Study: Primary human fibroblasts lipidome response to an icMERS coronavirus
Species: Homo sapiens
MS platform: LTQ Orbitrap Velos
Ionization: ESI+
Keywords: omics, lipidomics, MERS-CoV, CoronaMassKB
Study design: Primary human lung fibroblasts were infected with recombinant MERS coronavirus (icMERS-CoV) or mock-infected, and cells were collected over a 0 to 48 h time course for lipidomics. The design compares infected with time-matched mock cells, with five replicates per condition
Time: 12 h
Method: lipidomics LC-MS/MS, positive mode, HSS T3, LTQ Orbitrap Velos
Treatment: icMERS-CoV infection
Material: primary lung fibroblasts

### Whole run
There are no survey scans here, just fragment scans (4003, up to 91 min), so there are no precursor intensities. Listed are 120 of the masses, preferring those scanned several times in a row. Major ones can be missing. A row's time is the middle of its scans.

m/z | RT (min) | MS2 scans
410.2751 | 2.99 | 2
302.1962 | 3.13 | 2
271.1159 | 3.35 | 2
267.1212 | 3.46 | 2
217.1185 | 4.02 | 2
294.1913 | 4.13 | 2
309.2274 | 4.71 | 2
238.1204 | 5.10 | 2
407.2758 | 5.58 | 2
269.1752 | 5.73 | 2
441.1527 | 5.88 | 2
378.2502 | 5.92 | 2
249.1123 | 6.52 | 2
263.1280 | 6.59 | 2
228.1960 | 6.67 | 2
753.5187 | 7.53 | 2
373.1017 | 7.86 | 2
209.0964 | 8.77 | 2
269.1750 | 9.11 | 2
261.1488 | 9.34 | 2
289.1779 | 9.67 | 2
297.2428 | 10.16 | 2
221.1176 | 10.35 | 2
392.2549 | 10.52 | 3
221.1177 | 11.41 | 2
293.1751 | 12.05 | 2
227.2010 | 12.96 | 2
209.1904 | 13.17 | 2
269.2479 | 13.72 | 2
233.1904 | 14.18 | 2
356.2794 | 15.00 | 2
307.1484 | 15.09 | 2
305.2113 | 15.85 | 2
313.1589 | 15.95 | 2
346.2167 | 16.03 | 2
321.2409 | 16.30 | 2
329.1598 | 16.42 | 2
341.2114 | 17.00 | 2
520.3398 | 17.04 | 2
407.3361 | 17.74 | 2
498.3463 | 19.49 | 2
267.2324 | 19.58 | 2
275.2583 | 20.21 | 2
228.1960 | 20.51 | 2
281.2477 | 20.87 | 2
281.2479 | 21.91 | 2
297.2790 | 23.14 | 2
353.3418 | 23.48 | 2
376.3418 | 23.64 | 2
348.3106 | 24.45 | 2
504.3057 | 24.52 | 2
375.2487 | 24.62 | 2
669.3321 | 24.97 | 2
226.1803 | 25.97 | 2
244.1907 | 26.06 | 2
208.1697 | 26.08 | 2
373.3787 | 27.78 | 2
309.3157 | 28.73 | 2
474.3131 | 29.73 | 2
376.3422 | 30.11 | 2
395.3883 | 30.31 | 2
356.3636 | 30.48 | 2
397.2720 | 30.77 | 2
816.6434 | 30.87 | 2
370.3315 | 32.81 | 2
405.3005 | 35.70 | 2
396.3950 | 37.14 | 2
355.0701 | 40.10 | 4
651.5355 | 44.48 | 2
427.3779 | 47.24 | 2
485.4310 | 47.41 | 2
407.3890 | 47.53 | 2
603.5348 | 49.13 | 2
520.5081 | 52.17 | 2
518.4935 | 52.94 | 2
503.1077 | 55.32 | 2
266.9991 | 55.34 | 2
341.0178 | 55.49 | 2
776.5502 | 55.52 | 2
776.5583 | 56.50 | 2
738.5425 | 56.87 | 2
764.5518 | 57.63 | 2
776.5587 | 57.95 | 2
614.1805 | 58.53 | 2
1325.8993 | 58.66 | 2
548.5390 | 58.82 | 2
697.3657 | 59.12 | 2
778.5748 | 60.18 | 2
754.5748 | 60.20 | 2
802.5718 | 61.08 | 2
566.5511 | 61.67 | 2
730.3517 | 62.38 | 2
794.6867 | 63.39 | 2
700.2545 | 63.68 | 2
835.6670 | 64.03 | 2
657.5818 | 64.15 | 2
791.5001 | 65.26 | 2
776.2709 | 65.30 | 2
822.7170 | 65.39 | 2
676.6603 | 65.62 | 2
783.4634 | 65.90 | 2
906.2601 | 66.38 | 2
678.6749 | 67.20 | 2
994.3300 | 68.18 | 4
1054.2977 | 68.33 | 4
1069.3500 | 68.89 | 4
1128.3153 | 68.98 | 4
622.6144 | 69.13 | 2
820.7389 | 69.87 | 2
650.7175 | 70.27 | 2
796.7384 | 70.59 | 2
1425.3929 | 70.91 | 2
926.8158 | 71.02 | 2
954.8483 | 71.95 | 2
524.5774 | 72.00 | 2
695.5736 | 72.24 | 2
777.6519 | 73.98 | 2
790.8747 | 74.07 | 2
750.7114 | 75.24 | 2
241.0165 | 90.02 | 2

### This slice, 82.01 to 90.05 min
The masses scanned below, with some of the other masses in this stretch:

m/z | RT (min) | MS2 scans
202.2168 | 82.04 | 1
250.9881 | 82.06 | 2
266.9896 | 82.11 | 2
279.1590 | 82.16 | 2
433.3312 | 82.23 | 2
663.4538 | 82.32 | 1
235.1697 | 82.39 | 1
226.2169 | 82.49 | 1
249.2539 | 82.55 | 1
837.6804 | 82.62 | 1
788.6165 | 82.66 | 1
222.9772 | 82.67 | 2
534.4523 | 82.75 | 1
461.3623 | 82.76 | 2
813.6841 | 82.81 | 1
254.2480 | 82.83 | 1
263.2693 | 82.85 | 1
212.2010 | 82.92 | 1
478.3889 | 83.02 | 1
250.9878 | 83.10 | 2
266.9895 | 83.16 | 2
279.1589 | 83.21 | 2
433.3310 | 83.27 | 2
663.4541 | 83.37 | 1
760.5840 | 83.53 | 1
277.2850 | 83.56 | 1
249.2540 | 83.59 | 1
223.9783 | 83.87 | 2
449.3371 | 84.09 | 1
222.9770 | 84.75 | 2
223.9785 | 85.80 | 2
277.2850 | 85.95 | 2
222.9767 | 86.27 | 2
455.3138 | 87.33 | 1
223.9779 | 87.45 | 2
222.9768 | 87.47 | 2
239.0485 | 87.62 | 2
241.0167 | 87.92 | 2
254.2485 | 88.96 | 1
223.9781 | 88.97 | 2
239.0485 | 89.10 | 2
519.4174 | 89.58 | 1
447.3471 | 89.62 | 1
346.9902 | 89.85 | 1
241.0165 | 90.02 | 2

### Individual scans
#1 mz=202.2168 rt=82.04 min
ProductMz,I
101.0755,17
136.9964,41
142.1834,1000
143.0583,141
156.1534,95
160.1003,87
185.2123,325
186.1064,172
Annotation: Best ion formula, uncertain: C12H28NO+. Some main peaks are unassigned, so the spectrum may be mixed.

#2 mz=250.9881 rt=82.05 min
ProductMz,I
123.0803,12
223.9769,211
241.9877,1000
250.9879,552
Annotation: Likely inorganic or metal-containing ion. Confidence 0.80.

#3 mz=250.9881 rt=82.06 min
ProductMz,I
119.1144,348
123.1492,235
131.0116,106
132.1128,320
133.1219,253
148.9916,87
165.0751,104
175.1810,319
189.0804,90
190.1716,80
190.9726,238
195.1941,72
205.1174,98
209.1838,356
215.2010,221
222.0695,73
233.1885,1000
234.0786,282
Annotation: Likely inorganic or metal-containing ion. A better scan would help confirm this. Confidence 0.78.

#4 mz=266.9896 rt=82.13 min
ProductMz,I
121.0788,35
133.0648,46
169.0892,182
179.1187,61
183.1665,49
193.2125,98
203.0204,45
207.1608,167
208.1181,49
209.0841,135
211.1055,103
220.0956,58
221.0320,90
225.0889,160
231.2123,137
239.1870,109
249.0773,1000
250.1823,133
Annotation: Likely inorganic or metal-containing ion. A better scan would help confirm this. Confidence 0.78.

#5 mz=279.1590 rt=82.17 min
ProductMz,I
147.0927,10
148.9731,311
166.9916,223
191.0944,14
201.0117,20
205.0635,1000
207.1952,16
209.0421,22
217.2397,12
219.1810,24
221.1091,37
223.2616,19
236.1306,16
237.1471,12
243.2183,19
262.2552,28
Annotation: Composition C16H23O4+; not identified further. A better scan would help confirm this. Some main peaks are unassigned, so the spectrum may be mixed.

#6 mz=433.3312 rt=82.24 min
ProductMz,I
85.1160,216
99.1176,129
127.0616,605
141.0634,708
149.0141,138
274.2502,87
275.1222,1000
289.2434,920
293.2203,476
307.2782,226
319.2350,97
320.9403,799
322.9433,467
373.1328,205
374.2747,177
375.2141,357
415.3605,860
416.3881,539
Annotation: Best ion formula, uncertain: C27H45O4+. Some main peaks are unassigned, so the spectrum may be mixed.

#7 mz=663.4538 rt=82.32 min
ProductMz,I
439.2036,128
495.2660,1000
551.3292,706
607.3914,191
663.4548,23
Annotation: [M+H]+ of C42H63O4P, probably Tris(2,4-di-tert-butylphenyl)phosphate, CC(C)(C)c1ccc(OP(=O)(Oc2ccc(C(C)(C)C)cc2C(C)(C)C)Oc2ccc(C(C)(C)C)cc2C(C)(C)C)c(C(C)(C)C)c1. Confidence 0.80. Class: Organic phosphoric acids and derivatives.
Peaks: 663.4548 C42H64O4P+ precursor; 607.3914 C38H56O4P+ loss of C4H8; 551.3292 C34H48O4P+; 495.2660 C30H40O4P+; 439.2036 C26H32O4P+
Structure candidates for C42H63O4P [M+H]+, most likely first: Tris(2,4-di-tert-butylphenyl)phosphate, CC(C)(C)c1ccc(OP(=O)(Oc2ccc(C(C)(C)C)cc2C(C)(C)C)Oc2ccc(C(C)(C)C)cc2C(C)(C)C)c(C(C)(C)C)c1, p=0.80; tris(3,5-ditert-butylphenyl) phosphate, CC(C)(C)c1cc(OP(=O)(Oc2cc(C(C)(C)C)cc(C(C)(C)C)c2)Oc2cc(C(C)(C)C)cc(C(C)(C)C)c2)cc(C(C)(C)C)c1, p=0.04; other, p=0.16

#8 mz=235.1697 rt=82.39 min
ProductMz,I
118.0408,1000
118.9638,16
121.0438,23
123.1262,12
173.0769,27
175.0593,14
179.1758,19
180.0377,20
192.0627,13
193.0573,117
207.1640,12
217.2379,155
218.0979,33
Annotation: Tentative formulas, best first: C15H23O2+, score 0.22. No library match.

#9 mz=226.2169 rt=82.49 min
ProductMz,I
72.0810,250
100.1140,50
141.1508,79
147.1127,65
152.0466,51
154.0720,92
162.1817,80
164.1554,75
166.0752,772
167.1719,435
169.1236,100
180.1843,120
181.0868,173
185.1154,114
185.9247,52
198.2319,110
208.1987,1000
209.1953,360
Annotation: Best ion formula, uncertain: C14H28NO+. Some main peaks are unassigned, so the spectrum may be mixed.

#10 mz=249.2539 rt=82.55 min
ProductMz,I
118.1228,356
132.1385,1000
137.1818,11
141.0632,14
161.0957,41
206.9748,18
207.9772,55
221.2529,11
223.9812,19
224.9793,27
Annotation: Fragments with one fitting formula: 132.1385 C7H18NO+, 118.1228 C6H16NO+. No formula scored well. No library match.

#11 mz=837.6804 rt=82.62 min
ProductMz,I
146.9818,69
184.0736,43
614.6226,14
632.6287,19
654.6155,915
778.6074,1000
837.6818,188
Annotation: Likely the lipid SM 42:1;O2 (C47H95N2O6P, [M+Na]+). Confidence 0.80.
Peaks: 837.6818 C47H95N2NaO6P+ precursor; 778.6074 C44H86NNaO6P+ loss of C3H9N; 654.6155 C42H81NNaO2+; 146.9818 C2H5NaO4P+

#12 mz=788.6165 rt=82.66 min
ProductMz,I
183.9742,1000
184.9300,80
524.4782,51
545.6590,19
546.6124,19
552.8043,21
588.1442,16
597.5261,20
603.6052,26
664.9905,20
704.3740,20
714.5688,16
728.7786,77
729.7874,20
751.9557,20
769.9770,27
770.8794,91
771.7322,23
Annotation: Best ion formula, uncertain: C44H87NO8P+. Some main peaks are unassigned, so the spectrum may be mixed.

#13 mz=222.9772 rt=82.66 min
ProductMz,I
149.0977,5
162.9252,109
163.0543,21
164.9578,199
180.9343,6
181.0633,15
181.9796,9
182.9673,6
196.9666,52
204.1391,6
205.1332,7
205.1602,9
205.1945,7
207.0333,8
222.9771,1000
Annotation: Likely inorganic or metal-containing ion. Confidence 0.80.

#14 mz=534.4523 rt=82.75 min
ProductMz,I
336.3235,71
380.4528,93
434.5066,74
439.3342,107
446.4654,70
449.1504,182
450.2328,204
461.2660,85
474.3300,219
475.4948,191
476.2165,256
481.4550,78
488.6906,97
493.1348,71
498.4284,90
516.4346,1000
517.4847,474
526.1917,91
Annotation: Best ion formula, uncertain: C33H60NO4+.

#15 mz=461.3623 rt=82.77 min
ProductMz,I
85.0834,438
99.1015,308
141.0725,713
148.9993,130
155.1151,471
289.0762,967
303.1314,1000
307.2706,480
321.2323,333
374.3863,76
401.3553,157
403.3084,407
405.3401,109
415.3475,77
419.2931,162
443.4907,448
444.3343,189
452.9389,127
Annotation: Composition C29H49O4+; not identified further. A better scan would help confirm this. Some main peaks are unassigned, so the spectrum may be mixed.

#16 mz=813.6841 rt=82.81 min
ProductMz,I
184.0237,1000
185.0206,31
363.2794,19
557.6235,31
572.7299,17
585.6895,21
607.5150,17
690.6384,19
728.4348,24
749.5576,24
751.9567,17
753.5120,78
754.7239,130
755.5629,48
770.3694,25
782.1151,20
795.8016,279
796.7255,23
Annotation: Best ion formula, uncertain: C47H94N2O6P+.

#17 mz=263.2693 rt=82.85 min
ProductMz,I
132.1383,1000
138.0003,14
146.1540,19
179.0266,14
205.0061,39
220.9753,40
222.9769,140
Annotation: Best ion formula, uncertain: C14H35N2O2+. Confidence 0.81.
Peaks: 132.1383 C7H18NO+

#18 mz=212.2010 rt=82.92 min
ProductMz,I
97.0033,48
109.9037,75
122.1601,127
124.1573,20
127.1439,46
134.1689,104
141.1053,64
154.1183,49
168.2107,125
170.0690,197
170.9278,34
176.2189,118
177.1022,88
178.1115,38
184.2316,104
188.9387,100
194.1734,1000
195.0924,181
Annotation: Best ion formula, uncertain: C13H26NO+. Some main peaks are unassigned, so the spectrum may be mixed.

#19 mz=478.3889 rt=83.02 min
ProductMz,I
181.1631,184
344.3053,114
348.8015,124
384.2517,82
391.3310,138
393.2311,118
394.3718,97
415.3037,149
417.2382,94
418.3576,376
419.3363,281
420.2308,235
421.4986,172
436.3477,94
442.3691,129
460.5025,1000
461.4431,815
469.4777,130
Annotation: Best ion formula, uncertain: C29H52NO4+. A better scan would help confirm this. Some main peaks are unassigned, so the spectrum may be mixed.

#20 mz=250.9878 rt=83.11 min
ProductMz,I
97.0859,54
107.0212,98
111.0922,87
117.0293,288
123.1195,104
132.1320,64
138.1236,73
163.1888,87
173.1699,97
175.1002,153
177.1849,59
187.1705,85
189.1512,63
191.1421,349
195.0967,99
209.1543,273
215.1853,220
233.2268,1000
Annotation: Likely inorganic or metal-containing ion. A better scan would help confirm this. Confidence 0.78.

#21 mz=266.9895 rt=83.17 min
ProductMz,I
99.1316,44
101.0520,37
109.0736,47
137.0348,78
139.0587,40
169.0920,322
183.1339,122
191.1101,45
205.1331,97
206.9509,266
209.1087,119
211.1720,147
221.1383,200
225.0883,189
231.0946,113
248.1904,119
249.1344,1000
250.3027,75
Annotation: Likely inorganic or metal-containing ion. A better scan would help confirm this. Confidence 0.78.

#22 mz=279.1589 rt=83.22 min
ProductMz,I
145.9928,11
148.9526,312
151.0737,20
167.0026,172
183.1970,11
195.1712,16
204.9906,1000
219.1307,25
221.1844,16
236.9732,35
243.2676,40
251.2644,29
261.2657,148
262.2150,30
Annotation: Composition C16H23O4+; not identified further. A better scan would help confirm this. Some main peaks are unassigned, so the spectrum may be mixed.

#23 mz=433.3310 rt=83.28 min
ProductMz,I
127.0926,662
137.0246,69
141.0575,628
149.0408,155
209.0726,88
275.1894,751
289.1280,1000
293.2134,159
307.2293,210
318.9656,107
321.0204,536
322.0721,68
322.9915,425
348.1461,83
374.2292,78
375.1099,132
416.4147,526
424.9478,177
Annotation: Best ion formula, uncertain: C27H45O4+. A better scan would help confirm this. Some main peaks are unassigned, so the spectrum may be mixed.

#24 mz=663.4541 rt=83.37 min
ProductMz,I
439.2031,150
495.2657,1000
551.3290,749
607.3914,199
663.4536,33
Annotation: [M+H]+ of C42H63O4P, probably Tris(2,4-di-tert-butylphenyl)phosphate, CC(C)(C)c1ccc(OP(=O)(Oc2ccc(C(C)(C)C)cc2C(C)(C)C)Oc2ccc(C(C)(C)C)cc2C(C)(C)C)c(C(C)(C)C)c1. Confidence 0.80.
Peaks: 663.4536 C42H64O4P+ precursor; 607.3914 C38H56O4P+ loss of C4H8; 551.3290 C34H48O4P+; 495.2657 C30H40O4P+; 439.2031 C26H32O4P+
Structure candidates for C42H63O4P [M+H]+, most likely first: Tris(2,4-di-tert-butylphenyl)phosphate, CC(C)(C)c1ccc(OP(=O)(Oc2ccc(C(C)(C)C)cc2C(C)(C)C)Oc2ccc(C(C)(C)C)cc2C(C)(C)C)c(C(C)(C)C)c1, p=0.80; tris(3,5-ditert-butylphenyl) phosphate, CC(C)(C)c1cc(OP(=O)(Oc2cc(C(C)(C)C)cc(C(C)(C)C)c2)Oc2cc(C(C)(C)C)cc(C(C)(C)C)c2)cc(C(C)(C)C)c1, p=0.04; other, p=0.16

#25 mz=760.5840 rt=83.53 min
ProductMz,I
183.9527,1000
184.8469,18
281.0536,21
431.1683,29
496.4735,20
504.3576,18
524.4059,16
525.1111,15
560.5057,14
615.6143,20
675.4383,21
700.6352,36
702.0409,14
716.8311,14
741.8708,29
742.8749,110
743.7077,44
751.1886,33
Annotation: Best ion formula, uncertain: C42H83NO8P+. A better scan would help confirm this. Some main peaks are unassigned, so the spectrum may be mixed.

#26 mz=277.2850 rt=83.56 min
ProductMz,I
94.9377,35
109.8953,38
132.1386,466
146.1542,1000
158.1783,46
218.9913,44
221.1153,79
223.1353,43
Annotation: Fragments with one fitting formula: 146.1542 C8H20NO+, 132.1386 C7H18NO+. No formula scored well. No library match.

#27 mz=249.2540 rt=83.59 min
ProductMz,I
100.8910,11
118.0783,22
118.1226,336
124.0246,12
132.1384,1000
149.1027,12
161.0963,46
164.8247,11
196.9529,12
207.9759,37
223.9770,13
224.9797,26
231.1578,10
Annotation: Fragments with one fitting formula: 132.1384 C7H18NO+, 118.1226 C6H16NO+. No formula scored well. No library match.

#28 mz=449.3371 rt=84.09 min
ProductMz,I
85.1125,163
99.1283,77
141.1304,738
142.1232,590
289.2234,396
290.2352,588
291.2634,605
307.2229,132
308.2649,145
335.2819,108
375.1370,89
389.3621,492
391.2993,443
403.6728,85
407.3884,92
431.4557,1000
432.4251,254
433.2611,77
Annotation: Best ion formula, uncertain: C26H45N2O4+.

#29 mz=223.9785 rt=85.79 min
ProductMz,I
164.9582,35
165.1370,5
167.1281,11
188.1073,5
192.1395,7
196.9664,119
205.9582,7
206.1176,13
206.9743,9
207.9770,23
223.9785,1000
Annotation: Likely inorganic or metal-containing ion. Confidence 0.80.

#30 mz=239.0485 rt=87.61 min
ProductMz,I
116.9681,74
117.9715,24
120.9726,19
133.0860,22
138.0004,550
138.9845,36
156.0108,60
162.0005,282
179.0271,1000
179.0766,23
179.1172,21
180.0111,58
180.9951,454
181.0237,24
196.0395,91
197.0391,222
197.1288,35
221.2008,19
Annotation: Mass differences fit C2H2O to 197.0391, C2H4O2 to 179.0271. Tentative formulas, best first: C10H11N2O3S+, score 0.88. If right, neutral C10H10N2O3S, [M+H]+. Under C10H11N2O3S+: fragment formulas: 180.9951 C8H5O3S+, 180.0111 C8H6NO2S+, 179.0271 C8H7N2OS+, 156.0108 C6H6NO2S+, 138.0004 C6H4NOS+. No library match.

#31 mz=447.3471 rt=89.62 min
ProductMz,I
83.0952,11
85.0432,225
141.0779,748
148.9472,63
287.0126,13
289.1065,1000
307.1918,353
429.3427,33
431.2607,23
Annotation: Best ion formula, uncertain: C28H47O4+. Some main peaks are unassigned, so the spectrum may be mixed.

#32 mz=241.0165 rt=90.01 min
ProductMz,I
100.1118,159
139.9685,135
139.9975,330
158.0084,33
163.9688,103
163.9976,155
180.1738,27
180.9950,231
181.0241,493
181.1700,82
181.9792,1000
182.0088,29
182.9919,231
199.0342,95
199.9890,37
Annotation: Reads as calcium adduct ion (CaC4H13N2O5S+). Confidence 0.69.

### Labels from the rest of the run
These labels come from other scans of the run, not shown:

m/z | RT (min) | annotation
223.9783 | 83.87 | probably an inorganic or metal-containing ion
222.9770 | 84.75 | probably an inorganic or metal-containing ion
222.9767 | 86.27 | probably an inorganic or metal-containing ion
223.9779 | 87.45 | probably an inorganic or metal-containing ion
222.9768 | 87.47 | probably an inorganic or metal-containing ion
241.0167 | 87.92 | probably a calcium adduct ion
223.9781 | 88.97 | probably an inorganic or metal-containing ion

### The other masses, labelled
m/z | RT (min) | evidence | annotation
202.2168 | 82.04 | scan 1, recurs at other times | tentatively C12H28NO+ (the spectrum may be mixed) (perhaps background, or a peak's tail)
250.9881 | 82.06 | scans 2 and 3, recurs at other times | probably an inorganic or metal-containing ion (perhaps background, or a peak's tail)
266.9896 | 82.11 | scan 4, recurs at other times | probably an inorganic or metal-containing ion (perhaps background, or a peak's tail)
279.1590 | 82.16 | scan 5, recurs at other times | probably C16H23O4+ (the spectrum may be mixed) (perhaps background, or a peak's tail)
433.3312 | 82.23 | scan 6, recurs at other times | tentatively C27H45O4+ (the spectrum may be mixed) (perhaps background, or a peak's tail)
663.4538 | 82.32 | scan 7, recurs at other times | likely Tris(2,4-di-tert-butylphenyl)phosphate, C42H63O4P [M+H]+, usually a lab contaminant (perhaps background, or a peak's tail)
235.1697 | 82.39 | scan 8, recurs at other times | no label (perhaps background, or a peak's tail)
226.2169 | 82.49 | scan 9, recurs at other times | tentatively C14H28NO+ (the spectrum may be mixed) (perhaps background, or a peak's tail)
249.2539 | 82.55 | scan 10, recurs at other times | no label (perhaps background, or a peak's tail)
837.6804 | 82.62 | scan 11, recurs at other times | likely SM 42:1;O2, C47H95N2O6P [M+Na]+ (perhaps background, or a peak's tail)
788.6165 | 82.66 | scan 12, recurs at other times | tentatively C44H87NO8P+ (the spectrum may be mixed) (perhaps background, or a peak's tail)
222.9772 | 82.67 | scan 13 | probably an inorganic or metal-containing ion
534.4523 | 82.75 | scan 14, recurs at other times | tentatively C33H60NO4+ (perhaps background, or a peak's tail)
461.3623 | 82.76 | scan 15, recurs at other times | probably C29H49O4+ (the spectrum may be mixed) (perhaps background, or a peak's tail)
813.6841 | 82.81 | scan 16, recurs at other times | tentatively C47H94N2O6P+ (perhaps background, or a peak's tail)
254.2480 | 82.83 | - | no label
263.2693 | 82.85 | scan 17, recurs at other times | tentatively C14H35N2O2+ (perhaps background, or a peak's tail)
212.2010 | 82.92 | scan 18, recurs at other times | tentatively C13H26NO+ (the spectrum may be mixed) (perhaps background, or a peak's tail)
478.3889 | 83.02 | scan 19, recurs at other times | tentatively C29H52NO4+ (the spectrum may be mixed) (perhaps background, or a peak's tail)
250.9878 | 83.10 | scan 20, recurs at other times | probably an inorganic or metal-containing ion (perhaps background, or a peak's tail)
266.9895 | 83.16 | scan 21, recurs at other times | probably an inorganic or metal-containing ion (perhaps background, or a peak's tail)
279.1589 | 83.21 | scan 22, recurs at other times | probably C16H23O4+ (the spectrum may be mixed) (perhaps background, or a peak's tail)
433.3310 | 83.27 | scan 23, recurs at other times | tentatively C27H45O4+ (the spectrum may be mixed) (perhaps background, or a peak's tail)
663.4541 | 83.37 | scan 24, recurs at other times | likely Tris(2,4-di-tert-butylphenyl)phosphate, C42H63O4P [M+H]+, usually a lab contaminant (perhaps background, or a peak's tail)
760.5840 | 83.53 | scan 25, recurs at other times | tentatively C42H83NO8P+ (the spectrum may be mixed) (perhaps background, or a peak's tail)
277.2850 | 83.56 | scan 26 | no label
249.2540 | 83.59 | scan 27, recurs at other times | no label (perhaps background, or a peak's tail)
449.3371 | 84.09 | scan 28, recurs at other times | tentatively C26H45N2O4+ (perhaps background, or a peak's tail)
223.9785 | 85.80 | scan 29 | probably an inorganic or metal-containing ion
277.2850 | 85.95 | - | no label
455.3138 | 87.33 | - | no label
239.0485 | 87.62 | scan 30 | no label
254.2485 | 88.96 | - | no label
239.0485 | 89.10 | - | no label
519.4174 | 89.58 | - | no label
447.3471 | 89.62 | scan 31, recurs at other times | tentatively C28H47O4+ (the spectrum may be mixed) (perhaps background, or a peak's tail)
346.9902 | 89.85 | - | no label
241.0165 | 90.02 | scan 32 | probably a calcium adduct ion